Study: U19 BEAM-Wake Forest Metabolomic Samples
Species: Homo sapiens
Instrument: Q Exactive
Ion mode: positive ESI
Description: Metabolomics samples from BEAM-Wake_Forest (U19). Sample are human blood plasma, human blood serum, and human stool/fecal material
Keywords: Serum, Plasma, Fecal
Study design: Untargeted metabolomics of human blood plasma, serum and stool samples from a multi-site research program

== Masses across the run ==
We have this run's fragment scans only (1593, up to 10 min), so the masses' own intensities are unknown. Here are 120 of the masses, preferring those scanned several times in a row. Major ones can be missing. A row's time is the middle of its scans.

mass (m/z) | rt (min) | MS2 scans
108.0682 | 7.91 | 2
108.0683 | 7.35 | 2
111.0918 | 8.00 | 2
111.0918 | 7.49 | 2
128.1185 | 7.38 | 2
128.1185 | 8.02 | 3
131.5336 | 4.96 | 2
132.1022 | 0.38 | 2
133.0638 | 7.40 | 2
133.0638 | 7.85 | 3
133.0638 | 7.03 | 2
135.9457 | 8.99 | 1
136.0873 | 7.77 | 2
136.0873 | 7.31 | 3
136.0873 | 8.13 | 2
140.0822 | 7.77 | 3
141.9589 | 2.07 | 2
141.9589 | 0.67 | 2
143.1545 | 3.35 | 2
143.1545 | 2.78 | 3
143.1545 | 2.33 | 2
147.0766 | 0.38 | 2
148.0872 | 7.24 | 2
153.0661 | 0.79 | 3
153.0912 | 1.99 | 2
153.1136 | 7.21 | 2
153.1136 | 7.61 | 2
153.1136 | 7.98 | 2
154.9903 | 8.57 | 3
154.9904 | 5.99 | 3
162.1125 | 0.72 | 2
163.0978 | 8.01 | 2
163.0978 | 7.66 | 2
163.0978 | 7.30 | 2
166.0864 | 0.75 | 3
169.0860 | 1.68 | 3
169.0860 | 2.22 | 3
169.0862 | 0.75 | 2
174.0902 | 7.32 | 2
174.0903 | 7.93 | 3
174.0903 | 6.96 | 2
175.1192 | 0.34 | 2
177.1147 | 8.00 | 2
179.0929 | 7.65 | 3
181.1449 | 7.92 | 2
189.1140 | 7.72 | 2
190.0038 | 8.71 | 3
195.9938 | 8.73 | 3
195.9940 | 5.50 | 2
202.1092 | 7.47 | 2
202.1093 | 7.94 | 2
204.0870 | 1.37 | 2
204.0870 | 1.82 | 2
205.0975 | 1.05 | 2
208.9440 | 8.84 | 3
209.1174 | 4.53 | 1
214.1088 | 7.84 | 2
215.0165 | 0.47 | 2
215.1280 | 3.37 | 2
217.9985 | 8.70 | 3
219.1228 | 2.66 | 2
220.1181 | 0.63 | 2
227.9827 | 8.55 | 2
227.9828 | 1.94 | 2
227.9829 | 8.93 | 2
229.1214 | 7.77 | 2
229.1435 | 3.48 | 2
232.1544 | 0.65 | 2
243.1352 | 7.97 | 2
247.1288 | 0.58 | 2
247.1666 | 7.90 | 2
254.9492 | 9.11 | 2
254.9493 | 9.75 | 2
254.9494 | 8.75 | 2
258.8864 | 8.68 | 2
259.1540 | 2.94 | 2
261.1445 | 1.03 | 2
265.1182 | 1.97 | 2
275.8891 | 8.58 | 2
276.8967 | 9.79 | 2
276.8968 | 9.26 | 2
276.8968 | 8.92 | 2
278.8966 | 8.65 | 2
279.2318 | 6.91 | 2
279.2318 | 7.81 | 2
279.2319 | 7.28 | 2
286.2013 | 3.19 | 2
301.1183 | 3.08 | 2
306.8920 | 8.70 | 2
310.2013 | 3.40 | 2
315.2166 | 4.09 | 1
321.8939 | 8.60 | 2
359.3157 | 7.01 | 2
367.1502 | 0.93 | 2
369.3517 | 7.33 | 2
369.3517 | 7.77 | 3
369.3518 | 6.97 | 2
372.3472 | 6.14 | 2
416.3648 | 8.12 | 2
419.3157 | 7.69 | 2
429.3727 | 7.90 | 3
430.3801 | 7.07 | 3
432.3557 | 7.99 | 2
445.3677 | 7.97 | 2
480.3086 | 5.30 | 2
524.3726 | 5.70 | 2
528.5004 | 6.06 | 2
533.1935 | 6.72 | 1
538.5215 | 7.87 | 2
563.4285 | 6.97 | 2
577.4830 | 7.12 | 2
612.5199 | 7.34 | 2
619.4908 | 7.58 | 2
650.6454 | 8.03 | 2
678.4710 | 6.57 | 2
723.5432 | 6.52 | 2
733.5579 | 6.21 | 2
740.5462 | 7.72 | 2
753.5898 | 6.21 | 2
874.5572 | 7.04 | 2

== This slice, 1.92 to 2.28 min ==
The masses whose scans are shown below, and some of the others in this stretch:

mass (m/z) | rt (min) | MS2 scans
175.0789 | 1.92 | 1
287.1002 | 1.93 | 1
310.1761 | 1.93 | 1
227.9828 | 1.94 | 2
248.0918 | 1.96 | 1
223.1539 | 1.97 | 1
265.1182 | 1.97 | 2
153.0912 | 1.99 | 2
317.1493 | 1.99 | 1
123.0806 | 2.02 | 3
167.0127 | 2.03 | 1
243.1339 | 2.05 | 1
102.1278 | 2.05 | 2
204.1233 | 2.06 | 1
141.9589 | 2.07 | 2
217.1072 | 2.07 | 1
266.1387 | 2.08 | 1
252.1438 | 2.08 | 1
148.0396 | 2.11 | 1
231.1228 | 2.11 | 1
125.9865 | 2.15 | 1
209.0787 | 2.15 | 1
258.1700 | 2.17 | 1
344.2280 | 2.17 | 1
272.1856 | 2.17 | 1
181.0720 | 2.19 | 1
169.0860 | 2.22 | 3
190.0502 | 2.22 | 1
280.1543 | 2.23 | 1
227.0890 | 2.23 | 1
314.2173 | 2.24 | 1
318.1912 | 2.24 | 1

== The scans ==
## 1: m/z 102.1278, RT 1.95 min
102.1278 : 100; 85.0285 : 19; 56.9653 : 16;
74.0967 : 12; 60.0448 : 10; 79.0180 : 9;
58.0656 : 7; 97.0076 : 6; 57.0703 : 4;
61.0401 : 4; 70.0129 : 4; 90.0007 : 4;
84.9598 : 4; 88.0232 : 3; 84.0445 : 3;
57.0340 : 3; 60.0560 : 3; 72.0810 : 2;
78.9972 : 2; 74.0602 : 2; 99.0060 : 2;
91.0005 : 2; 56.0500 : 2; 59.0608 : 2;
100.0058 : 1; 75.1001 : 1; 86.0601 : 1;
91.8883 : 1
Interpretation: Likely formula C6H15N ([M+H]+, ion C6H16N+).

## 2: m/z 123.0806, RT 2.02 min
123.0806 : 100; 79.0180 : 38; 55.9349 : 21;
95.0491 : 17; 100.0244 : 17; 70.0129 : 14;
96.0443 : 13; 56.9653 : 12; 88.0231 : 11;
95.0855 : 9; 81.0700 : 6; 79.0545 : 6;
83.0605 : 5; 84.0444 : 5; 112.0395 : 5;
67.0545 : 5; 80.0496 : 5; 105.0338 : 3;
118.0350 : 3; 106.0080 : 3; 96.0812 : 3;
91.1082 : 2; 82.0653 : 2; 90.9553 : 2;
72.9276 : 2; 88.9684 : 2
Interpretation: Likely formula C8H10O ([M+H]+, ion C8H11O+).

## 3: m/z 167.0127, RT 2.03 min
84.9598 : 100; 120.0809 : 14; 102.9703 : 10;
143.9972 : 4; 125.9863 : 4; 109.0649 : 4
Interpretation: Reads as inorganic or metal-containing ion.

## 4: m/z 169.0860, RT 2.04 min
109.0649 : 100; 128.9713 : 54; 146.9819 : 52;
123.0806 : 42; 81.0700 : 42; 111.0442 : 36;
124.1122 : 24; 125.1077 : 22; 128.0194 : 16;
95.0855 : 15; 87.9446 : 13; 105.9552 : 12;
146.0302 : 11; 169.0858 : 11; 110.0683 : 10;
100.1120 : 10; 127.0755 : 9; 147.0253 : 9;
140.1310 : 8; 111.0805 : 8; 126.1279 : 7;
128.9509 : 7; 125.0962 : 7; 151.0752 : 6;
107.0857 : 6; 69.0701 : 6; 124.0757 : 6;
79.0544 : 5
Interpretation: Likely formula C9H12O3 ([M+H]+, ion C9H13O3+).
Structure candidates for C9H12O3 [M+H]+, most likely first: 3-methyl-2-(3-oxobutyl)-2H-furan-5-one, CC(=O)CCC1OC(=O)C=C1C (7%); 3,5-dimethyl-5-(2-oxopropyl)furan-2-one, CC(=O)CC1(C)C=C(C)C(=O)O1 (7%); CC(=O)CCC1=C(C)COC1=O (in silico) (5%); 2-(3-oxobutyl)cyclopentane-1,3-dione, CC(=O)CCC1C(=O)CCC1=O (3%); other (78%)
Peaks: 69.0701 C5H9+; 79.0544 C6H7+ (C3H6O3 lost); 81.0700 C6H9+ (C3H4O3 lost); 95.0855 C7H11+ (C2H2O3 lost); 107.0857 C8H11+ (CH2O3 lost); 109.0649 C7H9O+ (C2H4O2 lost); 111.0442 C6H7O2+ (C3H6O lost); 111.0805 C7H11O+ (C2H2O2 lost); 123.0806 C8H11O+ (CH2O2 lost); 125.0962 C8H13O+ (CO2 lost); 127.0755 C7H11O2+ (C2H2O lost); 151.0752 C9H11O2+ (H2O lost); 169.0858 C9H13O3+ precursor

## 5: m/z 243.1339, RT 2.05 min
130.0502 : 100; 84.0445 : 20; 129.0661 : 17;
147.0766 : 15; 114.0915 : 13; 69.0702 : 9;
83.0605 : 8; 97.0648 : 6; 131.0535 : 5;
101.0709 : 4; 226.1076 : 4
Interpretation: Likely formula C11H18N2O4 ([M+H]+, ion C11H19N2O4+). Likely class: Carboxylic acids and derivatives.
Peaks: 69.0702 C5H9+; 83.0605 C4H7N2+; 84.0445 C4H6NO+; 97.0648 C6H9O+; 101.0709 C4H9N2O+; 114.0915 C6H12NO+; 129.0661 C5H9N2O2+; 130.0502 C5H8NO3+; 147.0766 C5H11N2O3+ (C6H8O lost)

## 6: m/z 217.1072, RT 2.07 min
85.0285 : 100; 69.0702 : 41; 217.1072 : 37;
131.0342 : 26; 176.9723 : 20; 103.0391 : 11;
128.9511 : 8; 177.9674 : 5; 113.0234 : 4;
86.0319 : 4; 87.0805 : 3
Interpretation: Likely formula C10H16O5 ([M+H]+, ion C10H17O5+).
Peaks: 69.0702 C5H9+; 85.0285 C4H5O2+; 103.0391 C4H7O3+; 113.0234 C5H5O3+; 131.0342 C5H7O4+ (C5H10O lost); 217.1072 C10H17O5+ precursor

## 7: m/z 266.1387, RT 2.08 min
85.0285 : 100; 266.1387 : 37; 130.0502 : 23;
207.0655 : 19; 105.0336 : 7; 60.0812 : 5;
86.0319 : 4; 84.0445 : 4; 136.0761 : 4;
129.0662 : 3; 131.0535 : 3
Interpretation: Tentative: Benzoyl-carnitine (C14H20NO4, [M]+), C(CC(=O)O)(C[N+](C)(C)C)OC(=O)c1ccccc1, or a close isomer. Compound class: Benzenoids > Benzene and substituted derivatives.
Peaks: 60.0812 C3H10N+; 85.0285 C4H5O2+; 105.0336 C7H5O+; 207.0655 C11H11O4+ (C3H9N lost); 266.1387 C14H20NO4+ precursor

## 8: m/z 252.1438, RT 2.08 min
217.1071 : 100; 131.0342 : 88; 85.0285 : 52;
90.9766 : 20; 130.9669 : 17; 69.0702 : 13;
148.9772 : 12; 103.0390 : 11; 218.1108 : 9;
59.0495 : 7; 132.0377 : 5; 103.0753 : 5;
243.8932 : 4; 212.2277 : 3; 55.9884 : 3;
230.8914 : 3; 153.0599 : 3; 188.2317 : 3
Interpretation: Likely formula C10H18O6 ([M+NH4]+, ion C10H22NO6+).
Peaks: 59.0495 C3H7O+; 69.0702 C5H9+; 85.0285 C4H5O2+; 103.0390 C4H7O3+; 103.0753 C5H11O2+; 131.0342 C5H7O4+; 217.1071 C10H17O5+ (H2O + NH3 lost)

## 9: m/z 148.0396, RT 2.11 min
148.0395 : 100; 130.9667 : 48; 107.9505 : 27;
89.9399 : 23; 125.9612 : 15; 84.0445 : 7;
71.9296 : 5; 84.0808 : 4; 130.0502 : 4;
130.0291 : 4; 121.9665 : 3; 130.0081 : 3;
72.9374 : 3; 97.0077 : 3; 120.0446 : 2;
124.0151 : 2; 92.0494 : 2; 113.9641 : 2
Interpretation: Ion formula probably C8H6NO2+. This spectrum alone may not be enough to confirm it. Much of the strong signal is not assigned to this ion.

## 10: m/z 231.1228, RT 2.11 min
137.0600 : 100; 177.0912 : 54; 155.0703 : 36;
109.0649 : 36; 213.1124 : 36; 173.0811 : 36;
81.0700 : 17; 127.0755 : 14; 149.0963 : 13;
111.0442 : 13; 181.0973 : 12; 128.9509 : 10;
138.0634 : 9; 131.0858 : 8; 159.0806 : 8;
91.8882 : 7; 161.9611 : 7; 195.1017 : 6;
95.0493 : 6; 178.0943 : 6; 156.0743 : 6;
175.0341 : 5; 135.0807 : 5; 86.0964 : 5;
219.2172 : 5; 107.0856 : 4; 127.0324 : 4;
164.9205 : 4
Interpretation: Likely formula C11H18O5 ([M+H]+, ion C11H19O5+).
Peaks: 81.0700 C6H9+; 95.0493 C6H7O+; 107.0856 C8H11+; 109.0649 C7H9O+; 111.0442 C6H7O2+; 127.0755 C7H11O2+; 131.0858 C10H11+; 135.0807 C9H11O+; 137.0600 C8H9O2+; 149.0963 C10H13O+; 155.0703 C8H11O3+ (C3H8O2 lost); 159.0806 C11H11O+; 173.0811 C8H13O4+ (C3H6O lost); 177.0912 C11H13O2+ (3 H2O lost); 195.1017 C11H15O3+ (2 H2O lost); 213.1124 C11H17O4+ (H2O lost)

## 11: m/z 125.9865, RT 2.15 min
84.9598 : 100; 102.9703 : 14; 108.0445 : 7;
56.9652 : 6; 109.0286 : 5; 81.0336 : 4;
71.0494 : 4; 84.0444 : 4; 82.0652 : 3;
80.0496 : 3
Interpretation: Likely calcium adduct ion: CaC3H4NO2+.

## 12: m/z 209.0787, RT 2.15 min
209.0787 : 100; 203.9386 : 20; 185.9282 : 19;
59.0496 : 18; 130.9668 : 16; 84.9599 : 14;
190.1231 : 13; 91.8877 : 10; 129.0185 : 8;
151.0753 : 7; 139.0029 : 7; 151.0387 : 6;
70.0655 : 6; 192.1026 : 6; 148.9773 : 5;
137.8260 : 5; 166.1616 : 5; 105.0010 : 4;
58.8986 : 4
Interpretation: Fragments with one fitting formula: 151.0387 C8H7O3+, 129.0185 C5H5O4+, 70.0655 C4H8N+, 59.0496 C3H7O+. Commonly read as 70.0655 (proline immonium), though other structures fit. No formula scored well. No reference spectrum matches.

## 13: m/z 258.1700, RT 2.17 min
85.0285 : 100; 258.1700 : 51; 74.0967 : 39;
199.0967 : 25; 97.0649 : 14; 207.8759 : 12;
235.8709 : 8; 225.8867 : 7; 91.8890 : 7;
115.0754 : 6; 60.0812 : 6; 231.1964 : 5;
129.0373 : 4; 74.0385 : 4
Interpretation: [M+H]+ of CAR 6:1, C13H23NO4 (rule-based lipid annotation).
Peaks: 60.0812 C3H10N+; 74.0967 C4H12N+; 85.0285 C4H5O2+; 97.0649 C6H9O+; 115.0754 C6H11O2+; 199.0967 C10H15O4+ (C3H9N lost); 258.1700 C13H24NO4+ precursor

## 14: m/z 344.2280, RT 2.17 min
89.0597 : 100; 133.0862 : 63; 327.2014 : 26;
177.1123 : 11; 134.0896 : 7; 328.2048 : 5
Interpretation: heptaethylene glycol, OCCOCCOCCOCCOCCOCCOCCO or a close isomer (C14H30O8, [M+NH4]+). Likely class: Organooxygen compounds.
Structure candidates for C14H30O8 [M+NH4]+, most likely first: heptaethylene glycol, OCCOCCOCCOCCOCCOCCOCCO (48%); other (52%)
Peaks: 89.0597 C4H9O2+; 133.0862 C6H13O3+; 177.1123 C8H17O4+; 327.2014 C14H31O8+ (NH3 lost)

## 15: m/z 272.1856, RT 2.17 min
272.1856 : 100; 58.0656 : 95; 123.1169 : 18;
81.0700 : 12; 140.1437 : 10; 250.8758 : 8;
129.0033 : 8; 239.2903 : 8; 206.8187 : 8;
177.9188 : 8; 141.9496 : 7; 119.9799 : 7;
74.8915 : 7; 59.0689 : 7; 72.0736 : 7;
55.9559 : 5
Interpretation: Likely formula C14H25NO4 ([M+H]+, ion C14H26NO4+). A better scan would help confirm this.
Structure candidates for C14H25NO4 [M+H]+, most likely first: CC1(C)CC(OC(=O)CCCC(=O)O)CC(C)(C)N1 (36%); COC(=O)CCC(=O)OC1CC(C)(C)NC(C)(C)C1 (29%); CC(CC(=O)OC1CC(C)(C)NC(C)(C)C1)C(=O)O (7%); other (28%)
Peaks: 58.0656 C3H8N+; 81.0700 C6H9+; 123.1169 C9H15+; 140.1437 C9H18N+; 272.1856 C14H26NO4+ precursor

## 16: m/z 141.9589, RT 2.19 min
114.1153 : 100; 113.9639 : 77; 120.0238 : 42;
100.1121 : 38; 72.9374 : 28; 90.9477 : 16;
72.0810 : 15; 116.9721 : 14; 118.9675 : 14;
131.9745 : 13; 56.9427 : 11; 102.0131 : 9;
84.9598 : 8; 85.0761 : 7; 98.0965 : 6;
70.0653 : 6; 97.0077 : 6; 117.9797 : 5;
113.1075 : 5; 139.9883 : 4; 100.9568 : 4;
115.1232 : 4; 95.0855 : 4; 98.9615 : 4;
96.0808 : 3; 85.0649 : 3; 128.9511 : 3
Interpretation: Reads as inorganic or metal-containing ion.

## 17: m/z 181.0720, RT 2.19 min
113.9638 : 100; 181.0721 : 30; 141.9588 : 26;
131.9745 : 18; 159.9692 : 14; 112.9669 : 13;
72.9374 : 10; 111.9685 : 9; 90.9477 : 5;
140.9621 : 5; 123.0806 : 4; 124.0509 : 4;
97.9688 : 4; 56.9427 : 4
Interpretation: Ion formula probably C7H9N4O2+. Much of the strong signal is not assigned to this ion.

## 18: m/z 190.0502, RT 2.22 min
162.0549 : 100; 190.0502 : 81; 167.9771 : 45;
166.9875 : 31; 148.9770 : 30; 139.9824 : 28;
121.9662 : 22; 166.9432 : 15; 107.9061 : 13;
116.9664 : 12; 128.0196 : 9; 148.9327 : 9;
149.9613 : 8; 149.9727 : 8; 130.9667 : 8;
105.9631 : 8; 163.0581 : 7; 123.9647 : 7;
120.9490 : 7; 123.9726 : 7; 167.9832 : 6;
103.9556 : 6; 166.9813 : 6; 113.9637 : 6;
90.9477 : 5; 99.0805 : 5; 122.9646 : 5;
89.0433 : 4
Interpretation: Tentatively Kynurenic acid, O=C(O)c1cc(=O)c2ccccc2[nH]1 (C10H7NO3, [M+H]+).

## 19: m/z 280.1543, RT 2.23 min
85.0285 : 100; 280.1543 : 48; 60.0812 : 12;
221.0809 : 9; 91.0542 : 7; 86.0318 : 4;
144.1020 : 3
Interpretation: [M]+ of Phenylacetyl-carnitine (C15H22NO4); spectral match. C[N+](C)(C)CC(CC(=O)O)OC(=O)Cc1ccccc1.
Peaks: 60.0812 C3H10N+ protonated trimethylamine; 85.0285 C4H5O2+ acylcarnitine marker; 91.0542 C7H7+ benzyl/tropylium; 144.1020 C7H14NO2+; 221.0809 C12H13O4+ from *CC(CC(=O)O)OC(=O)Cc1ccccc1; 280.1543 C15H22NO4+ precursor

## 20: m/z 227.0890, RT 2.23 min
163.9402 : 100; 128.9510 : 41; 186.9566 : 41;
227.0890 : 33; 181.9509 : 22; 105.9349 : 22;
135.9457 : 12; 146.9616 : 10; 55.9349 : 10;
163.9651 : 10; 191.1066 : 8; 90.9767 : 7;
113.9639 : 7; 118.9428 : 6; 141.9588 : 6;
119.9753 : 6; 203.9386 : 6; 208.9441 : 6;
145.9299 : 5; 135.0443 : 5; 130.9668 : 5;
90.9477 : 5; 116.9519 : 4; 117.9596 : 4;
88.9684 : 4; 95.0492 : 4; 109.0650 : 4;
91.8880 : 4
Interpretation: Reads as inorganic or metal-containing ion.

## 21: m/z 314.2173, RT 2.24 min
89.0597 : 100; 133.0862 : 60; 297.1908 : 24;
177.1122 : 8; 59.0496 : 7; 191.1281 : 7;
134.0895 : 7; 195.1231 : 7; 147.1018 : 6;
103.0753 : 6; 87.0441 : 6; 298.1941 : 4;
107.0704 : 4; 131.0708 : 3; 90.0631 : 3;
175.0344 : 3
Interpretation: Likely formula C13H28O7 ([M+NH4]+, ion C13H32NO7+). Likely class: Organooxygen compounds.
Peaks: 59.0496 C3H7O+; 87.0441 C4H7O2+; 89.0597 C4H9O2+; 103.0753 C5H11O2+; 133.0862 C6H13O3+; 147.1018 C7H15O3+; 195.1231 C8H19O5+; 297.1908 C13H29O7+ (NH3 lost)

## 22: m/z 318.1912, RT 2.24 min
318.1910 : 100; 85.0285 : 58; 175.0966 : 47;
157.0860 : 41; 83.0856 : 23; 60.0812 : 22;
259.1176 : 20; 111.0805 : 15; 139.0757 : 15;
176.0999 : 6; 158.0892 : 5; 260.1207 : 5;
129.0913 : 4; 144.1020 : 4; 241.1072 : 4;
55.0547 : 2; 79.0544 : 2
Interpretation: A weak lead: CAR 8:1;O2, C15H27NO6, [M+H]+.
Peaks: 60.0812 C3H10N+; 83.0856 C6H11+; 85.0285 C4H5O2+; 111.0805 C7H11O+; 129.0913 C7H13O2+; 139.0757 C8H11O2+; 144.1020 C7H14NO2+; 157.0860 C8H13O3+; 175.0966 C8H15O4+; 241.1072 C12H17O5+; 259.1176 C12H19O6+ (C3H9N lost); 318.1910 C15H28NO6+ precursor

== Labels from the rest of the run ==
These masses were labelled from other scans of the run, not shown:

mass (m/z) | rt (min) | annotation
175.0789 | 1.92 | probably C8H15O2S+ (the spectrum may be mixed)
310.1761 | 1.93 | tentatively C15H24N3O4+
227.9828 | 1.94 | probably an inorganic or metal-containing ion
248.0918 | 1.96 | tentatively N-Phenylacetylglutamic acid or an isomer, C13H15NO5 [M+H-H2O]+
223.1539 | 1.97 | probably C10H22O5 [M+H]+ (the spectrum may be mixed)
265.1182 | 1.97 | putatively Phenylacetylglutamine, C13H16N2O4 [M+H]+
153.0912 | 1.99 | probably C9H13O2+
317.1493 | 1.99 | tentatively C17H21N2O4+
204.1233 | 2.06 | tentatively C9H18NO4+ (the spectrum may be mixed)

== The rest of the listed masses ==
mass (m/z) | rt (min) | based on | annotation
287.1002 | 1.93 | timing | probably [M+Na]+ of the molecule that gives 265.1182 (putatively Phenylacetylglutamine)
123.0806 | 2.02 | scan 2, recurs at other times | probably C8H10O [M+H]+ (perhaps background, or a peak's tail)
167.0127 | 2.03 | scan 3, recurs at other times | probably an inorganic or metal-containing ion (perhaps background, or a peak's tail)
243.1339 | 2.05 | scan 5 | probably C11H18N2O4 [M+H]+
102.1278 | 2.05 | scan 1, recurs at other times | probably C6H15N [M+H]+ (perhaps background, or a peak's tail)
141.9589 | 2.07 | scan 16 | probably an inorganic or metal-containing ion
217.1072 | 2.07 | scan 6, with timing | probably [M+H-H2O]+ of the molecule that gives 252.1438 (C10H18O6)
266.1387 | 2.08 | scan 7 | tentatively Benzoyl-carnitine or an isomer, C14H20NO4 [M]+
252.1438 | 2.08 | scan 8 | probably C10H18O6 [M+NH4]+
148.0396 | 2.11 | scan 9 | tentatively C8H6NO2+ (the spectrum may be mixed)
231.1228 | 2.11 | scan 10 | probably C11H18O5 [M+H]+
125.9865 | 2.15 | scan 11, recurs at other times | probably a calcium adduct ion (perhaps background, or a peak's tail)
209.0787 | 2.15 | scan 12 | unassigned
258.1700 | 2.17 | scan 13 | CAR 6:1, C13H23NO4 [M+H]+
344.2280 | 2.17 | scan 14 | heptaethylene glycol or an isomer, C14H30O8 [M+NH4]+, usually a lab contaminant
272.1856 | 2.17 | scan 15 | probably C14H25NO4 [M+H]+
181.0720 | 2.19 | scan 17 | tentatively C7H9N4O2+ (the spectrum may be mixed)
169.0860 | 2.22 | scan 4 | probably C9H12O3 [M+H]+
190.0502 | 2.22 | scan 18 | tentatively Kynurenic acid, C10H7NO3 [M+H]+
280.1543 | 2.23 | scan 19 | putatively Phenylacetyl-carnitine, C15H22NO4 [M]+
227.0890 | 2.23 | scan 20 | probably an inorganic or metal-containing ion
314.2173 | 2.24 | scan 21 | probably C13H28O7 [M+NH4]+
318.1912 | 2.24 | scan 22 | tentatively CAR 8:1;O2, C15H27NO6 [M+H]+

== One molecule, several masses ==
- At 1.97 min, 2 masses probably come from one molecule, putatively Phenylacetylglutamine (C13H16N2O4): 265.1182 [M+H]+ and 287.1002 [M+Na]+.
- At 2.08 min, 2 masses probably come from one molecule, C10H18O6: 252.1438 [M+NH4]+ and 217.1072 [M+H-H2O]+.